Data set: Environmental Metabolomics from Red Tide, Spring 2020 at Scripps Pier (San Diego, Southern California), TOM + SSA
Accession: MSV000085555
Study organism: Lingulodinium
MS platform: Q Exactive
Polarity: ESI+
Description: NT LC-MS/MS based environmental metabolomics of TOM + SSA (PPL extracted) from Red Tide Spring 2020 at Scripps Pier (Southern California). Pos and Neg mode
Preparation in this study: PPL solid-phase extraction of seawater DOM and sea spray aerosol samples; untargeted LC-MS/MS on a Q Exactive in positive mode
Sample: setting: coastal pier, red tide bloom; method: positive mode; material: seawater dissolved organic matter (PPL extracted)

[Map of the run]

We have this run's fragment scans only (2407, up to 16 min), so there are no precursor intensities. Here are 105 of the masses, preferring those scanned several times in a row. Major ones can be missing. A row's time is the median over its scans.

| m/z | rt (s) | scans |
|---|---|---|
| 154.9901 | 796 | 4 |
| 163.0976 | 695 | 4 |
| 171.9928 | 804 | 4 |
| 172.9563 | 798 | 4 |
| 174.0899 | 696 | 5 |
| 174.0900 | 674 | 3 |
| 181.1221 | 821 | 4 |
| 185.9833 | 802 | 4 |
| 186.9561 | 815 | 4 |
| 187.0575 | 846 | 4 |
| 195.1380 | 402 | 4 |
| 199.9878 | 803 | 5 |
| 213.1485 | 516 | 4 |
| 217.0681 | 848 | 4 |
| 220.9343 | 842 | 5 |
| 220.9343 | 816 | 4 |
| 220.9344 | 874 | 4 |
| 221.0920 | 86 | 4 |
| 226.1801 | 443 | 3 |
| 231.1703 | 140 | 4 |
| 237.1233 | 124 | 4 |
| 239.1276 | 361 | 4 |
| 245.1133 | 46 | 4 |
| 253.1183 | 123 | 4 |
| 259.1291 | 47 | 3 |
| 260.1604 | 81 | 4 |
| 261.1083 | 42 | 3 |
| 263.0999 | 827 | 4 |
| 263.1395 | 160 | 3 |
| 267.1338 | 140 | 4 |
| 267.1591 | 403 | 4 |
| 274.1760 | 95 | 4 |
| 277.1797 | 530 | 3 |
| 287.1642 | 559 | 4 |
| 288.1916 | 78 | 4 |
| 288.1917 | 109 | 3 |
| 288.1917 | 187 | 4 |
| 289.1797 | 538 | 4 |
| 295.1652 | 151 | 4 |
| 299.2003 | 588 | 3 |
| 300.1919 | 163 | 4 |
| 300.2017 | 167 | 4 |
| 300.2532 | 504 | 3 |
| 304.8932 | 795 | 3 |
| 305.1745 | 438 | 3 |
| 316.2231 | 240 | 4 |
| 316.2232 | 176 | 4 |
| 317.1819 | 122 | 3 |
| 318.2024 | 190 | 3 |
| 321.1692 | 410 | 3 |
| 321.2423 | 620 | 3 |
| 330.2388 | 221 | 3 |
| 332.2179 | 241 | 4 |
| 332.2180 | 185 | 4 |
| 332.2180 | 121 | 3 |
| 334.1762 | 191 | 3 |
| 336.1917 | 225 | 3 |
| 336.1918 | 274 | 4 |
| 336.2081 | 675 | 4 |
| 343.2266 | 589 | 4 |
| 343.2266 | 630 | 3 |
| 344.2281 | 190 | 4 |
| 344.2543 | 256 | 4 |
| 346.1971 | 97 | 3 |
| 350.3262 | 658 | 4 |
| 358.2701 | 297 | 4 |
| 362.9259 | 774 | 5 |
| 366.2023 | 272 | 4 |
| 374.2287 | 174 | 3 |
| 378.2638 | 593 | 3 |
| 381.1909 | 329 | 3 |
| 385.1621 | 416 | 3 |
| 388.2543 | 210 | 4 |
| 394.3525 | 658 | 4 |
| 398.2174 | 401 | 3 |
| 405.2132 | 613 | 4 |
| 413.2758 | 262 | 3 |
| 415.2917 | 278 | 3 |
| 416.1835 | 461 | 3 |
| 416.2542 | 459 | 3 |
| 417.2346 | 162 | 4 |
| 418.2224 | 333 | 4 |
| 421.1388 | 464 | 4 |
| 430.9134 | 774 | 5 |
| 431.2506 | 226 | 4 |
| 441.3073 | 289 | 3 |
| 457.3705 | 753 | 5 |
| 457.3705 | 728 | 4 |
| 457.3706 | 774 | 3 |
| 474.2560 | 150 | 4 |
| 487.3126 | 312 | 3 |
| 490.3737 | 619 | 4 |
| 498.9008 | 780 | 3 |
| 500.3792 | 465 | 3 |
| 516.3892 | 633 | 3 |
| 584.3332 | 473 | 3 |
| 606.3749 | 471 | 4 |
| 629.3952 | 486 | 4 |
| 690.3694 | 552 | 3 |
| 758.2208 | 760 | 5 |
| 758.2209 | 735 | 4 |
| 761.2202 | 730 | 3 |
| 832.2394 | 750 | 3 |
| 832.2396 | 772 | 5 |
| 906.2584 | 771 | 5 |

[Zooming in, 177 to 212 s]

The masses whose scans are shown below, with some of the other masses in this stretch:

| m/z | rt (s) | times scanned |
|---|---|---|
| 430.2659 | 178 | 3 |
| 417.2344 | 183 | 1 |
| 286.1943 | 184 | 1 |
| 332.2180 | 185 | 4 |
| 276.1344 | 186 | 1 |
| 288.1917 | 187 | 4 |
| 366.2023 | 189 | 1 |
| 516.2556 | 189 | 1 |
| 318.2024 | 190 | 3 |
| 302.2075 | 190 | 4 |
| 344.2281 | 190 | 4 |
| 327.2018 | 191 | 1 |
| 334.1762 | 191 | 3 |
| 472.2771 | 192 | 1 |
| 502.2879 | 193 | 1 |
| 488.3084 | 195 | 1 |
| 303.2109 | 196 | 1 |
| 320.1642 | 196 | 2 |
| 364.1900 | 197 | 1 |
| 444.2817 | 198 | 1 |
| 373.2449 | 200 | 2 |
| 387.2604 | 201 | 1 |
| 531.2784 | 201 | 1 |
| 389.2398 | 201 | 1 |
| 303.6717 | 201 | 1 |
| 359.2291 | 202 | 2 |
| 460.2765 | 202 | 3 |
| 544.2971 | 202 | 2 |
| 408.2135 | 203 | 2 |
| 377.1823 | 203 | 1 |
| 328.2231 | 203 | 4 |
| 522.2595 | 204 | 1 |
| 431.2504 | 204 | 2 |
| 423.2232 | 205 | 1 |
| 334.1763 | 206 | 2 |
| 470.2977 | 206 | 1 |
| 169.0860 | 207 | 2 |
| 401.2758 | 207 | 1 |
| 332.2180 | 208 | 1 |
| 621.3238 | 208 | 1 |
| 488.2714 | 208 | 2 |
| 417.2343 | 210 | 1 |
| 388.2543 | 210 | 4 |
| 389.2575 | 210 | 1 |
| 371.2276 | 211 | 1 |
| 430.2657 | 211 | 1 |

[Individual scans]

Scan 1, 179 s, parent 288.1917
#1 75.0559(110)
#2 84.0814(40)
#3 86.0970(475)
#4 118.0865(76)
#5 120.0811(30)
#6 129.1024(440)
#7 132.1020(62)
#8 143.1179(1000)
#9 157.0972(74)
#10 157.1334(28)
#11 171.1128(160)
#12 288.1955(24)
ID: C13H26N3O4+; most likely C13H25N3O4 as [M+H]+. No structure assigned. Estimated probability 0.98.
Annotated peaks:
m/z 288.1955 C13H26N3O4+ precursor
m/z 171.1128 C8H15N2O2+
m/z 157.0972 C7H13N2O2+
m/z 143.1179 C7H15N2O+
m/z 132.1020 C6H14NO2+
m/z 129.1024 C6H13N2O+
m/z 118.0865 C5H12NO2+
m/z 86.0970 C5H12N+
m/z 84.0814 C5H10N+
m/z 75.0559 C2H7N2O+
Ranked candidates for C13H25N3O4 [M+H]+:
0.23 Gly-Ile-Val, CCC(C)C(NC(=O)CN)C(=O)NC(C(=O)O)C(C)C
0.07 Gly-Leu-Val, CC(C)CC(NC(=O)CN)C(=O)NC(C(=O)O)C(C)C
0.70 none of these

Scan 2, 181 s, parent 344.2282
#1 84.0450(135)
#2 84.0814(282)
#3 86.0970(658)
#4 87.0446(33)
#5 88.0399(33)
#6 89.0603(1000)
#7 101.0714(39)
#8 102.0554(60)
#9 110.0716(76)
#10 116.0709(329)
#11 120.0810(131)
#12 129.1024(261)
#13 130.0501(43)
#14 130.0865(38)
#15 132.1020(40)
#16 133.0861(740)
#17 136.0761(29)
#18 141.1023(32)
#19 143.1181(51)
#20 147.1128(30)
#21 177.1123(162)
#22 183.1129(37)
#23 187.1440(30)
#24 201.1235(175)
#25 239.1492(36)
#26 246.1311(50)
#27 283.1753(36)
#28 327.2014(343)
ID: Ion formula C14H34NO8+; adduct and structure open. Estimated probability 0.99. Class: Organooxygen compounds.
Annotated peaks:
m/z 327.2014 C14H31O8+
m/z 177.1123 C8H17O4+
m/z 133.0861 C6H13O3+
m/z 89.0603 C4H9O2+

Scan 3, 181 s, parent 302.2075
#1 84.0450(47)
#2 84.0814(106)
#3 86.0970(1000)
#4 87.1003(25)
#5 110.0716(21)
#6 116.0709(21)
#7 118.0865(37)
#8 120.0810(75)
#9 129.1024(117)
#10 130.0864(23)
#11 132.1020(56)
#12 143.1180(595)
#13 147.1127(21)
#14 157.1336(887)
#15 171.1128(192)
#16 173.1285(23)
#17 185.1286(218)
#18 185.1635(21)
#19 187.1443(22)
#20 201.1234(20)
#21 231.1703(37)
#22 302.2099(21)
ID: C14H28N3O4+; most likely C14H27N3O4 as [M+H]+. No structure assigned. Estimated probability 0.97.
Annotated peaks:
m/z 302.2099 C14H28N3O4+ precursor
m/z 185.1286 C9H17N2O2+
m/z 171.1128 C8H15N2O2+
m/z 157.1336 C8H17N2O+
m/z 143.1180 C7H15N2O+
m/z 132.1020 C6H14NO2+
m/z 129.1024 C6H13N2O+
m/z 120.0810 C8H10N+
m/z 86.0970 C5H12N+
m/z 84.0814 C5H10N+
m/z 84.0450 C4H6NO+
Ranked candidates for C14H27N3O4 [M+H]+:
0.09 Ala-Val-Leu, CC(C)CC(NC(=O)C(NC(=O)C(C)N)C(C)C)C(=O)O
0.06 Ala-Val-Ile, CCC(C)C(NC(=O)C(NC(=O)C(C)N)C(C)C)C(=O)O
0.85 none of these

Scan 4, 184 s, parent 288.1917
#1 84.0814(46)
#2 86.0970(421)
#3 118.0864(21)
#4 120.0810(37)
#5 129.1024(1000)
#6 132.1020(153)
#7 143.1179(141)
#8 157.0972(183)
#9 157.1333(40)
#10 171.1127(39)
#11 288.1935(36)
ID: C13H26N3O4+; most likely C13H25N3O4 as [M+H]+. No structure assigned. Estimated probability 0.97.
Annotated peaks:
m/z 288.1935 C13H26N3O4+ precursor
m/z 157.0972 C7H13N2O2+
m/z 143.1179 C7H15N2O+
m/z 132.1020 C6H14NO2+
m/z 129.1024 C6H13N2O+
m/z 86.0970 C5H12N+
m/z 84.0814 C5H10N+
Ranked candidates for C13H25N3O4 [M+H]+:
0.10 Gly-Val-Leu, CC(C)CC(NC(=O)C(NC(=O)CN)C(C)C)C(=O)O
0.08 Gly-Leu-Val, CC(C)CC(NC(=O)CN)C(=O)NC(C(=O)O)C(C)C
0.07 Leu-Gly-Val, CC(C)CC(N)C(=O)NCC(=O)NC(C(=O)O)C(C)C
0.06 Gly-Ile-Val, CCC(C)C(NC(=O)CN)C(=O)NC(C(=O)O)C(C)C
0.05 Gly-Val-Ile, CCC(C)C(NC(=O)C(NC(=O)CN)C(C)C)C(=O)O
0.64 none of these

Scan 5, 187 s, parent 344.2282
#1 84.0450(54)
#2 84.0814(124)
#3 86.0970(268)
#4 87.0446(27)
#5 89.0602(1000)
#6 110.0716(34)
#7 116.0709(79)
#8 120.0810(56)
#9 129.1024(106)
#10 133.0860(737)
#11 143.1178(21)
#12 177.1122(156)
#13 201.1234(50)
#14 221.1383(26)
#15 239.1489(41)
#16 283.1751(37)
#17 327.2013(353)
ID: Ion formula C14H34NO8+; adduct and structure open. Estimated probability 1.00. Class: Organooxygen compounds.
Annotated peaks:
m/z 327.2013 C14H31O8+
m/z 239.1489 C10H23O6+
m/z 177.1122 C8H17O4+
m/z 133.0860 C6H13O3+
m/z 89.0602 C4H9O2+

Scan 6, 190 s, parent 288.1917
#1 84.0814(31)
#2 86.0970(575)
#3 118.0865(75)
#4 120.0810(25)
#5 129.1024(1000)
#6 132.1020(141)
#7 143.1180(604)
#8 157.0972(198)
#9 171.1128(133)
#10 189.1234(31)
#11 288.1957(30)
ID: C13H26N3O4+; most likely C13H25N3O4 as [M+H]+. No structure assigned. Estimated probability 0.98.
Annotated peaks:
m/z 288.1957 C13H26N3O4+ precursor
m/z 171.1128 C8H15N2O2+
m/z 157.0972 C7H13N2O2+
m/z 143.1180 C7H15N2O+
m/z 132.1020 C6H14NO2+
m/z 129.1024 C6H13N2O+
m/z 118.0865 C5H12NO2+
m/z 86.0970 C5H12N+
Ranked candidates for C13H25N3O4 [M+H]+:
0.10 Gly-Val-Leu, CC(C)CC(NC(=O)C(NC(=O)CN)C(C)C)C(=O)O
0.08 Gly-Leu-Val, CC(C)CC(NC(=O)CN)C(=O)NC(C(=O)O)C(C)C
0.07 Leu-Gly-Val, CC(C)CC(N)C(=O)NCC(=O)NC(C(=O)O)C(C)C
0.06 Gly-Ile-Val, CCC(C)C(NC(=O)CN)C(=O)NC(C(=O)O)C(C)C
0.05 Gly-Val-Ile, CCC(C)C(NC(=O)C(NC(=O)CN)C(C)C)C(=O)O
0.64 none of these

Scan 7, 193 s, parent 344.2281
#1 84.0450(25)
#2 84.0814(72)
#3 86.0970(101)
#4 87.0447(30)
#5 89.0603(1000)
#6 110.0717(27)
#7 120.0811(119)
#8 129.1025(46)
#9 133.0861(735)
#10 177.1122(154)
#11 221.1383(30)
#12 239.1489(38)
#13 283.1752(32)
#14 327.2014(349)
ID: Best structure, with high confidence: heptaethylene glycol, OCCOCCOCCOCCOCCOCCOCCO (C14H30O8, [M+NH4]+). Estimated probability 0.94. Class: Organooxygen compounds.
Annotated peaks:
m/z 327.2014 C14H31O8+
m/z 177.1122 C8H17O4+
m/z 133.0861 C6H13O3+
m/z 89.0603 C4H9O2+
Ranked candidates for C14H30O8 [M+NH4]+:
0.94 heptaethylene glycol, OCCOCCOCCOCCOCCOCCOCCO
0.06 none of these

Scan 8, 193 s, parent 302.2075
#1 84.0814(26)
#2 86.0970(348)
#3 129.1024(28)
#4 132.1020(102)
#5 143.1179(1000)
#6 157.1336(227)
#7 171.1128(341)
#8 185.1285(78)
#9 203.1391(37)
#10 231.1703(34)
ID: C14H28N3O4+; most likely C14H27N3O4 as [M+H]+. No structure assigned. Estimated probability 1.00.
Annotated peaks:
m/z 185.1285 C9H17N2O2+
m/z 171.1128 C8H15N2O2+
m/z 157.1336 C8H17N2O+
m/z 143.1179 C7H15N2O+
m/z 132.1020 C6H14NO2+
m/z 86.0970 C5H12N+
Ranked candidates for C14H27N3O4 [M+H]+:
0.09 Ala-Val-Leu, CC(C)CC(NC(=O)C(NC(=O)C(C)N)C(C)C)C(=O)O
0.06 Ala-Val-Ile, CCC(C)C(NC(=O)C(NC(=O)C(C)N)C(C)C)C(=O)O
0.85 none of these

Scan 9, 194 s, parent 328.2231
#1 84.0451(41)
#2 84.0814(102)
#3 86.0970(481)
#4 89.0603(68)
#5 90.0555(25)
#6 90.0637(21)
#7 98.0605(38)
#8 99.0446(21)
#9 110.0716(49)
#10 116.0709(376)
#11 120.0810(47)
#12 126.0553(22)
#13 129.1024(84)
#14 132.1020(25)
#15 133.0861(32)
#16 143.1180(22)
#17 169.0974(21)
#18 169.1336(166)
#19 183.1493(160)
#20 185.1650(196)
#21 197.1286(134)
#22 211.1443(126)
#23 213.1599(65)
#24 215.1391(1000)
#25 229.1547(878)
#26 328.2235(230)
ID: C16H30N3O4+; most likely C16H29N3O4 as [M+H]+. No structure assigned. Estimated probability 0.96. Class: Carboxylic acids and derivatives.
Annotated peaks:
m/z 328.2235 C16H30N3O4+ precursor
m/z 229.1547 C11H21N2O3+
m/z 215.1391 C10H19N2O3+
m/z 213.1599 C11H21N2O2+
m/z 211.1443 C11H19N2O2+
m/z 197.1286 C10H17N2O2+
m/z 185.1650 C10H21N2O+
m/z 183.1493 C10H19N2O+
m/z 169.1336 C9H17N2O+
m/z 129.1024 C6H13N2O+
m/z 120.0810 C8H10N+
m/z 116.0709 C5H10NO2+
m/z 110.0716 C5H8N3+
m/z 86.0970 C5H12N+
m/z 84.0814 C5H10N+
m/z 84.0451 C4H6NO+

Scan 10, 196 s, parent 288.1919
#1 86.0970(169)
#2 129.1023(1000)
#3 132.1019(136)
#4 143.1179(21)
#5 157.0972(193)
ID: C13H26N3O4+; most likely C13H25N3O4 as [M+H]+. No structure assigned. Estimated probability 0.98. Class: Carboxylic acids and derivatives.
Annotated peaks:
m/z 157.0972 C7H13N2O2+
m/z 132.1019 C6H14NO2+
m/z 129.1023 C6H13N2O+
m/z 86.0970 C5H12N+
Ranked candidates for C13H25N3O4 [M+H]+:
0.32 Gly-Val-Leu, CC(C)CC(NC(=O)C(NC(=O)CN)C(C)C)C(=O)O
0.07 Gly-Val-Ile, CCC(C)C(NC(=O)C(NC(=O)CN)C(C)C)C(=O)O
0.61 none of these

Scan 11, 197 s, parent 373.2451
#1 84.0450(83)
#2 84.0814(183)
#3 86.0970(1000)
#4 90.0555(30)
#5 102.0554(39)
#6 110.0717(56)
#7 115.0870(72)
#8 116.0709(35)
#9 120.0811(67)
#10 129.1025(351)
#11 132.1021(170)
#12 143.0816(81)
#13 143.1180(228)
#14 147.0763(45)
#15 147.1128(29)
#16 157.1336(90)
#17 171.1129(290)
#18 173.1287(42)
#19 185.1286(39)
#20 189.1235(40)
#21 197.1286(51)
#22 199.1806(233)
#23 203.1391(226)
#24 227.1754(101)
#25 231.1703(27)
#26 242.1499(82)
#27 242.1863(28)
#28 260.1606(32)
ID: C17H33N4O5+; most likely C17H32N4O5 as [M+H]+. No structure assigned. Estimated probability 0.92.
Annotated peaks:
m/z 242.1499 C11H20N3O3+
m/z 227.1754 C12H23N2O2+
m/z 203.1391 C9H19N2O3+
m/z 199.1806 C11H23N2O+
m/z 197.1286 C10H17N2O2+
m/z 173.1287 C8H17N2O2+
m/z 171.1129 C8H15N2O2+
m/z 157.1336 C8H17N2O+
m/z 147.0763 C5H11N2O3+
m/z 143.1180 C7H15N2O+
m/z 143.0816 C6H11N2O2+
m/z 132.1021 C6H14NO2+
m/z 129.1025 C6H13N2O+
m/z 120.0811 C8H10N+
m/z 115.0870 C5H11N2O+
m/z 110.0717 C5H8N3+
m/z 86.0970 C5H12N+
m/z 84.0814 C5H10N+
m/z 84.0450 C4H6NO+

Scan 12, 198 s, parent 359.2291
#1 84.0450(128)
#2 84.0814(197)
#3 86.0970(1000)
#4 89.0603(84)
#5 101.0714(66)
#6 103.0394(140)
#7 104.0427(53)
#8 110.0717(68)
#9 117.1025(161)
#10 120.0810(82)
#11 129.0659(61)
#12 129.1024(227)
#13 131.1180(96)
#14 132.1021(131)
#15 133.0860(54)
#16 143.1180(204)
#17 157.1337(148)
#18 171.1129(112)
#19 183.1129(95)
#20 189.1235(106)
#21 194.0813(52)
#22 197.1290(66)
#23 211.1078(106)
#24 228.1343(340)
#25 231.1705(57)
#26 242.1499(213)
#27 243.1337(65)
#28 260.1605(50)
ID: C16H31N4O5+; most likely C16H30N4O5 as [M+H]+. No structure assigned. Estimated probability 0.96.
Annotated peaks:
m/z 260.1605 C11H22N3O4+
m/z 243.1337 C11H19N2O4+
m/z 242.1499 C11H20N3O3+
m/z 231.1705 C11H23N2O3+
m/z 228.1343 C10H18N3O3+
m/z 211.1078 C10H15N2O3+
m/z 197.1290 C10H17N2O2+
m/z 194.0813 C10H12NO3+
m/z 189.1235 C8H17N2O3+
m/z 183.1129 C9H15N2O2+
m/z 171.1129 C8H15N2O2+
m/z 157.1337 C8H17N2O+
m/z 143.1180 C7H15N2O+
m/z 133.0860 C6H13O3+
m/z 132.1021 C6H14NO2+
m/z 131.1180 C6H15N2O+
m/z 129.1024 C6H13N2O+
m/z 129.0659 C5H9N2O2+
m/z 120.0810 C8H10N+
m/z 117.1025 C5H13N2O+
m/z 110.0717 C5H8N3+
m/z 103.0394 C4H7O3+
m/z 101.0714 C4H9N2O+
m/z 89.0603 C4H9O2+
m/z 86.0970 C5H12N+
m/z 84.0814 C5H10N+
m/z 84.0450 C4H6NO+

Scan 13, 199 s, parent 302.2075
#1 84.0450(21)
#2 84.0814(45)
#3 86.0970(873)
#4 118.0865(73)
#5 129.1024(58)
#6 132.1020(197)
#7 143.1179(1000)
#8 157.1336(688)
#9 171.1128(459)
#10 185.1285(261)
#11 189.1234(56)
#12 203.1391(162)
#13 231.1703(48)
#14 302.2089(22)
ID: C14H28N3O4+; most likely C14H27N3O4 as [M+H]+. No structure assigned. Estimated probability 1.00.
Annotated peaks:
m/z 302.2089 C14H28N3O4+ precursor
m/z 231.1703 C11H23N2O3+
m/z 203.1391 C9H19N2O3+
m/z 189.1234 C8H17N2O3+
m/z 185.1285 C9H17N2O2+
m/z 171.1128 C8H15N2O2+
m/z 157.1336 C8H17N2O+
m/z 143.1179 C7H15N2O+
m/z 132.1020 C6H14NO2+
m/z 129.1024 C6H13N2O+
m/z 118.0865 C5H12NO2+
m/z 86.0970 C5H12N+
m/z 84.0814 C5H10N+
Ranked candidates for C14H27N3O4 [M+H]+:
0.09 Ala-Val-Leu, CC(C)CC(NC(=O)C(NC(=O)C(C)N)C(C)C)C(=O)O
0.06 Ala-Val-Ile, CCC(C)C(NC(=O)C(NC(=O)C(C)N)C(C)C)C(=O)O
0.85 none of these

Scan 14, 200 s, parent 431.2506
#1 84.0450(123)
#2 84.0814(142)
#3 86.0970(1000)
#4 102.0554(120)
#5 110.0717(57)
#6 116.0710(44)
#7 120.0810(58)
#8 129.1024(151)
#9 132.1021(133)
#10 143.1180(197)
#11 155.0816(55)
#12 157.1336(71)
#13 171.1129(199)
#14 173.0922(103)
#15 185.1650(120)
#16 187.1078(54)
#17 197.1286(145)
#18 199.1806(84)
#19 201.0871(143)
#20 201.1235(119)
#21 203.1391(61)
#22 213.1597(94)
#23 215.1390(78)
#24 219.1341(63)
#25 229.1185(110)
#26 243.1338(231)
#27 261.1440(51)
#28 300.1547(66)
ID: C19H35N4O7+; most likely C19H34N4O7 as [M+H]+. No structure assigned. Estimated probability 0.92.
Annotated peaks:
m/z 261.1440 C11H21N2O5+
m/z 243.1338 C11H19N2O4+
m/z 229.1185 C10H17N2O4+
m/z 219.1341 C9H19N2O4+
m/z 215.1390 C10H19N2O3+
m/z 213.1597 C11H21N2O2+
m/z 203.1391 C9H19N2O3+
m/z 201.1235 C9H17N2O3+
m/z 201.0871 C8H13N2O4+
m/z 199.1806 C11H23N2O+
m/z 197.1286 C10H17N2O2+
m/z 187.1078 C8H15N2O3+
m/z 185.1650 C10H21N2O+
m/z 173.0922 C7H13N2O3+
m/z 171.1129 C8H15N2O2+
m/z 157.1336 C8H17N2O+
m/z 155.0816 C7H11N2O2+
m/z 143.1180 C7H15N2O+
m/z 132.1021 C6H14NO2+
m/z 129.1024 C6H13N2O+
m/z 120.0810 C8H10N+
m/z 116.0710 C5H10NO2+
m/z 110.0717 C5H8N3+
m/z 102.0554 C4H8NO2+
m/z 86.0970 C5H12N+
m/z 84.0814 C5H10N+
m/z 84.0450 C4H6NO+

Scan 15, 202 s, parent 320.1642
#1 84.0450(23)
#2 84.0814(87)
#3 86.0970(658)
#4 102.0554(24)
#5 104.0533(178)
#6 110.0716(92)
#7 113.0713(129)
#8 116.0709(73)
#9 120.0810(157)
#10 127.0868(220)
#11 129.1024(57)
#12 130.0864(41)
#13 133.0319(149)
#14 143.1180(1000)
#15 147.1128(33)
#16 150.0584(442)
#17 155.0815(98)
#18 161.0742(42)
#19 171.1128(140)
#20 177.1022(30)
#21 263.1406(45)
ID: C13H26N3O4S+; most likely C13H25N3O4S as [M+H]+. No structure assigned. Estimated probability 0.99. Class: Carboxylic acids and derivatives.
Annotated peaks:
m/z 171.1128 C8H15N2O2+
m/z 161.0742 C6H13N2OS+
m/z 155.0815 C7H11N2O2+
m/z 150.0584 C5H12NO2S+
m/z 143.1180 C7H15N2O+
m/z 133.0319 C5H9O2S+
m/z 130.0864 C6H12NO2+
m/z 129.1024 C6H13N2O+
m/z 127.0868 C6H11N2O+
m/z 120.0810 C8H10N+
m/z 116.0709 C5H10NO2+
m/z 113.0713 C5H9N2O+
m/z 110.0716 C5H8N3+
m/z 104.0533 C4H10NS+
m/z 86.0970 C5H12N+
m/z 84.0814 C5H10N+
Ranked candidates for C13H25N3O4S [M+H]+:
0.21 Gly-Leu-Met, CSCCC(NC(=O)C(CC(C)C)NC(=O)CN)C(=O)O
0.04 Gly-Ile-Met, CCC(C)C(NC(=O)CN)C(=O)NC(CCSC)C(=O)O
0.75 none of these

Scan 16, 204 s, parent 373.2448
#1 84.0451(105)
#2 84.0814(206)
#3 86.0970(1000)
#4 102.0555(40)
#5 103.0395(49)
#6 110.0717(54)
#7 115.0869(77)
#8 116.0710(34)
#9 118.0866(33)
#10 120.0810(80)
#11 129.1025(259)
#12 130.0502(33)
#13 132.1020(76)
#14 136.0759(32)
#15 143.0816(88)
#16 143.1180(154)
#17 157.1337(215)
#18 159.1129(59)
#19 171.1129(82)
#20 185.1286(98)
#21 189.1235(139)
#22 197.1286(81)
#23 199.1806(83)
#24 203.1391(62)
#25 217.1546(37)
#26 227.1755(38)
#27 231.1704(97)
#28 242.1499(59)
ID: C17H33N4O5+; most likely C17H32N4O5 as [M+H]+. No structure assigned. Estimated probability 0.94. Class: Polypeptides.
Annotated peaks:
m/z 242.1499 C11H20N3O3+
m/z 231.1704 C11H23N2O3+
m/z 203.1391 C9H19N2O3+
m/z 199.1806 C11H23N2O+
m/z 197.1286 C10H17N2O2+
m/z 189.1235 C8H17N2O3+
m/z 185.1286 C9H17N2O2+
m/z 171.1129 C8H15N2O2+
m/z 159.1129 C7H15N2O2+
m/z 157.1337 C8H17N2O+
m/z 143.1180 C7H15N2O+
m/z 143.0816 C6H11N2O2+
m/z 132.1020 C6H14NO2+
m/z 129.1025 C6H13N2O+
m/z 120.0810 C8H10N+
m/z 115.0869 C5H11N2O+
m/z 110.0717 C5H8N3+
m/z 103.0395 C4H7O3+
m/z 102.0555 C4H8NO2+
m/z 86.0970 C5H12N+
m/z 84.0814 C5H10N+
m/z 84.0451 C4H6NO+

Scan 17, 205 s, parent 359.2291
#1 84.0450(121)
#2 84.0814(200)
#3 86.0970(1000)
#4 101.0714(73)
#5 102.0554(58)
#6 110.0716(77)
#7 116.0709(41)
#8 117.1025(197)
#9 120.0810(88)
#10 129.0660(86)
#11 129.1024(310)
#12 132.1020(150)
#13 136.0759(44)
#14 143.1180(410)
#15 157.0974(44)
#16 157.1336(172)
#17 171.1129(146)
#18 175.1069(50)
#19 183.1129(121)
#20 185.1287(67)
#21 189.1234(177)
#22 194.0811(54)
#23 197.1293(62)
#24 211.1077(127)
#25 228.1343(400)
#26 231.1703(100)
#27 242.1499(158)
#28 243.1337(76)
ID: C16H31N4O5+; most likely C16H30N4O5 as [M+H]+. No structure assigned. Estimated probability 0.97.
Annotated peaks:
m/z 243.1337 C11H19N2O4+
m/z 242.1499 C11H20N3O3+
m/z 231.1703 C11H23N2O3+
m/z 228.1343 C10H18N3O3+
m/z 211.1077 C10H15N2O3+
m/z 197.1293 C10H17N2O2+
m/z 194.0811 C10H12NO3+
m/z 189.1234 C8H17N2O3+
m/z 185.1287 C9H17N2O2+
m/z 183.1129 C9H15N2O2+
m/z 171.1129 C8H15N2O2+
m/z 157.1336 C8H17N2O+
m/z 157.0974 C7H13N2O2+
m/z 143.1180 C7H15N2O+
m/z 136.0759 C8H10NO+
m/z 132.1020 C6H14NO2+
m/z 129.1024 C6H13N2O+
m/z 129.0660 C5H9N2O2+
m/z 120.0810 C8H10N+
m/z 117.1025 C5H13N2O+
m/z 116.0709 C5H10NO2+
m/z 110.0716 C5H8N3+
m/z 102.0554 C4H8NO2+
m/z 101.0714 C4H9N2O+
m/z 86.0970 C5H12N+
m/z 84.0814 C5H10N+
m/z 84.0450 C4H6NO+

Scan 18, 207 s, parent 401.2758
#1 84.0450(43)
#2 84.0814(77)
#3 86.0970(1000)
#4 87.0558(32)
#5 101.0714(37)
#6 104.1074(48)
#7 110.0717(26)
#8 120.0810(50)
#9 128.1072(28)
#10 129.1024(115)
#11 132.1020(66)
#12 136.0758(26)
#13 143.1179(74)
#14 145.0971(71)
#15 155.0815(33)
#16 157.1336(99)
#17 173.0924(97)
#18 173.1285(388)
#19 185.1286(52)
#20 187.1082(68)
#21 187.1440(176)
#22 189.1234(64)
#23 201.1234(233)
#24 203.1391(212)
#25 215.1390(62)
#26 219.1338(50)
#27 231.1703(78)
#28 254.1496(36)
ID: C19H37N4O5+; most likely C19H36N4O5 as [M+H]+. No structure assigned. A better scan would help confirm this. Estimated probability 0.91.
Annotated peaks:
m/z 231.1703 C11H23N2O3+
m/z 219.1338 C9H19N2O4+
m/z 215.1390 C10H19N2O3+
m/z 203.1391 C9H19N2O3+
m/z 201.1234 C9H17N2O3+
m/z 189.1234 C8H17N2O3+
m/z 187.1440 C9H19N2O2+
m/z 187.1082 C8H15N2O3+
m/z 185.1286 C9H17N2O2+
m/z 173.1285 C8H17N2O2+
m/z 173.0924 C7H13N2O3+
m/z 157.1336 C8H17N2O+
m/z 145.0971 C6H13N2O2+
m/z 143.1179 C7H15N2O+
m/z 132.1020 C6H14NO2+
m/z 129.1024 C6H13N2O+
m/z 120.0810 C8H10N+
m/z 104.1074 C5H14NO+
m/z 86.0970 C5H12N+
m/z 84.0814 C5H10N+
m/z 84.0450 C4H6NO+

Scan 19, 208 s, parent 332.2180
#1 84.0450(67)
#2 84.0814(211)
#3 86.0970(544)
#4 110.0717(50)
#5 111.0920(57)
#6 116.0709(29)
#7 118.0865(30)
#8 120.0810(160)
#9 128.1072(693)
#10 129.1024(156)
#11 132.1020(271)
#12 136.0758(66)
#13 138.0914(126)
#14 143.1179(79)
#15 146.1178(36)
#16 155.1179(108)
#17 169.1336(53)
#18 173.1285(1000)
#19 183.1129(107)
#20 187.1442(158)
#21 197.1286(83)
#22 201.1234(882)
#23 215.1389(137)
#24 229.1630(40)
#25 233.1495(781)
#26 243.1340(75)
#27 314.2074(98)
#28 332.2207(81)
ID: C15H30N3O5+; most likely C15H29N3O5 as [M+H]+. No structure assigned. Estimated probability 0.99. Class: Polypeptides.
Annotated peaks:
m/z 332.2207 C15H30N3O5+ precursor
m/z 314.2074 C15H28N3O4+
m/z 243.1340 C11H19N2O4+
m/z 233.1495 C10H21N2O4+
m/z 215.1389 C10H19N2O3+
m/z 201.1234 C9H17N2O3+
m/z 197.1286 C10H17N2O2+
m/z 187.1442 C9H19N2O2+
m/z 183.1129 C9H15N2O2+
m/z 173.1285 C8H17N2O2+
m/z 169.1336 C9H17N2O+
m/z 155.1179 C8H15N2O+
m/z 143.1179 C7H15N2O+
m/z 138.0914 C8H12NO+
m/z 136.0758 C8H10NO+
m/z 132.1020 C6H14NO2+
m/z 129.1024 C6H13N2O+
m/z 128.1072 C7H14NO+
m/z 120.0810 C8H10N+
m/z 111.0920 C6H11N2+
m/z 110.0717 C5H8N3+
m/z 86.0970 C5H12N+
m/z 84.0814 C5H10N+
m/z 84.0450 C4H6NO+
Ranked candidates for C15H29N3O5 [M+H]+:
0.08 Val-Thr-Ile, CCC(C)C(NC(=O)C(NC(=O)C(N)C(C)C)C(C)O)C(=O)O
0.06 Val-Thr-Leu, CC(C)CC(NC(=O)C(NC(=O)C(N)C(C)C)C(C)O)C(=O)O
0.86 none of these

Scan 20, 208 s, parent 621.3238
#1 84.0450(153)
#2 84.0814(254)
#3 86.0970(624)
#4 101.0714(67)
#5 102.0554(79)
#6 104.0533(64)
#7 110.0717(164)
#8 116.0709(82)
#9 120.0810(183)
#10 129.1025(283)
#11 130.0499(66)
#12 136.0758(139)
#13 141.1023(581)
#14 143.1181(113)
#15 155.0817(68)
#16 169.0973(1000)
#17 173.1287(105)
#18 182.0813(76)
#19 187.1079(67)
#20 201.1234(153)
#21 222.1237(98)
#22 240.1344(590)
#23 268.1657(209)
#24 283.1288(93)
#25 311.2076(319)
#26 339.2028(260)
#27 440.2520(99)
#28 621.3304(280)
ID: By mass alone: 173.1287 C8H17N2O2+, 169.0973 C8H13N2O2+, 155.0817 C7H11N2O2+, 143.1181 C7H15N2O+, 141.1023 C7H13N2O+, 136.0758 C8H10NO+, 130.0499 C5H8NO3+, 129.1025 C6H13N2O+, 120.0810 C8H10N+, 116.0709 C5H10NO2+, 110.0717 C5H8N3+, 102.0554 C4H8NO2+, 101.0714 C4H9N2O+, 86.0970 C5H12N+, 84.0814 C5H10N+. Possible markers: 120.0810 (phenylalanine immonium), 110.0717 (histidine immonium), 86.0970 (leucine or isoleucine immonium). No confident formula. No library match.

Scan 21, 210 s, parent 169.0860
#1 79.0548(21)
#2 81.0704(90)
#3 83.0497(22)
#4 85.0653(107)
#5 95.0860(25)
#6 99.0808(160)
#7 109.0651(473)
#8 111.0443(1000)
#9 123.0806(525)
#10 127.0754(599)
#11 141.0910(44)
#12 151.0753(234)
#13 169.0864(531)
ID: C9H13O3+; most likely C9H12O3 as [M+H]+. No structure assigned. Estimated probability 0.94.
Annotated peaks:
m/z 169.0864 C9H13O3+ precursor
m/z 151.0753 C9H11O2+
m/z 141.0910 C8H13O2+
m/z 127.0754 C7H11O2+
m/z 123.0806 C8H11O+
m/z 111.0443 C6H7O2+
m/z 109.0651 C7H9O+
m/z 99.0808 C6H11O+
m/z 85.0653 C5H9O+
m/z 81.0704 C6H9+
Ranked candidates for C9H12O3 [M+H]+:
0.22 3-methyl-2-(3-oxobutyl)-2H-furan-5-one, CC(=O)CCC1OC(=O)C=C1C
0.10 3,5-dimethyl-5-(2-oxopropyl)furan-2-one, CC(=O)CC1(C)C=C(C)C(=O)O1
0.05 CC(=O)CCC1=C(C)COC1=O (in silico)
0.63 none of these

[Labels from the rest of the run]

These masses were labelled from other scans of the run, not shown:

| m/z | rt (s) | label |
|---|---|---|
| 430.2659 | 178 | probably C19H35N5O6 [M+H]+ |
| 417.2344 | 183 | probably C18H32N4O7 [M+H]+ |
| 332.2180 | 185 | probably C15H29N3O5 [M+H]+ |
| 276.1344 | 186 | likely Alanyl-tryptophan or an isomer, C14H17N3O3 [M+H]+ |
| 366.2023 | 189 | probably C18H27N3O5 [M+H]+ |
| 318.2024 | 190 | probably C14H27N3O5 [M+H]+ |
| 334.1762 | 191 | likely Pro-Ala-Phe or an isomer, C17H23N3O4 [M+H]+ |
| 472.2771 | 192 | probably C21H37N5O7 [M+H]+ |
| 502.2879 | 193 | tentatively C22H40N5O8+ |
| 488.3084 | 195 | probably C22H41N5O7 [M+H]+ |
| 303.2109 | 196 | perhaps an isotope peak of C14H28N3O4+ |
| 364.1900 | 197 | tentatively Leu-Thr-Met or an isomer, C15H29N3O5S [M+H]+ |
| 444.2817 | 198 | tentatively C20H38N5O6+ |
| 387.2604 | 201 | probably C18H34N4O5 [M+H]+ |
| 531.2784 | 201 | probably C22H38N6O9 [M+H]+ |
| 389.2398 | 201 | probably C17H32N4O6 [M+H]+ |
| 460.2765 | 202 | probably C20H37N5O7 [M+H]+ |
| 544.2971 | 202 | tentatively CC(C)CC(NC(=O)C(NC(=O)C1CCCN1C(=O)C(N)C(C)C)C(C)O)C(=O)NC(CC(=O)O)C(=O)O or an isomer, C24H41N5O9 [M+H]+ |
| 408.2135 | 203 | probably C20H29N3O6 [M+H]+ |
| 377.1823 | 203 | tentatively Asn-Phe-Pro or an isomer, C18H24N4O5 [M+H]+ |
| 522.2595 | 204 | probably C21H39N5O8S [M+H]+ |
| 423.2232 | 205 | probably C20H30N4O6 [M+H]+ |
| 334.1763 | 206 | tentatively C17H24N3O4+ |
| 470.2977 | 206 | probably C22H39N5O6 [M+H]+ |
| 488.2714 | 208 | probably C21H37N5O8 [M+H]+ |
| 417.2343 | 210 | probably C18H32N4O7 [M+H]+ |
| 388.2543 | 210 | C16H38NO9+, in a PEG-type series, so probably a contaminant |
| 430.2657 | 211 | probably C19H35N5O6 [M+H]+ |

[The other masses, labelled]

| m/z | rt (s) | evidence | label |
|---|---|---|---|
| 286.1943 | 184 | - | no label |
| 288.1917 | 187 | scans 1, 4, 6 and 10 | probably C13H25N3O4 [M+H]+ |
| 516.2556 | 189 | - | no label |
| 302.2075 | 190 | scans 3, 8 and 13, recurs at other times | probably C14H27N3O4 [M+H]+ (perhaps background, or a peak's tail) |
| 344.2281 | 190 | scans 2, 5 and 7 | heptaethylene glycol, C14H30O8 [M+NH4]+, usually a lab contaminant |
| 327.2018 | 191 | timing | probably [M+H]+ of the molecule that gives 344.2281 (heptaethylene glycol), usually a lab contaminant |
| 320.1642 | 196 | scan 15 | probably C13H25N3O4S [M+H]+ |
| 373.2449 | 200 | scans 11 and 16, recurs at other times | probably C17H32N4O5 [M+H]+ (perhaps background, or a peak's tail) |
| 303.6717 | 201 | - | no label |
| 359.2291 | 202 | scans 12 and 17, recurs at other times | probably C16H30N4O5 [M+H]+ (perhaps background, or a peak's tail) |
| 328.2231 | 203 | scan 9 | probably C16H29N3O4 [M+H]+ |
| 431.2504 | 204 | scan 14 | probably C19H34N4O7 [M+H]+ |
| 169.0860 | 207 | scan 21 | probably C9H12O3 [M+H]+ |
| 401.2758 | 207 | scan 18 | probably C19H36N4O5 [M+H]+ |
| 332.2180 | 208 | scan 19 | probably C15H29N3O5 [M+H]+ |
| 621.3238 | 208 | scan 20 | no label |
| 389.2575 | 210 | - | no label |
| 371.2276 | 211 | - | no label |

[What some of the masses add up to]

- At 190 s, 2 masses probably come from one molecule, heptaethylene glycol (C14H30O8), usually a lab contaminant: 344.2281 [M+NH4]+ and 327.2018 [M+H]+.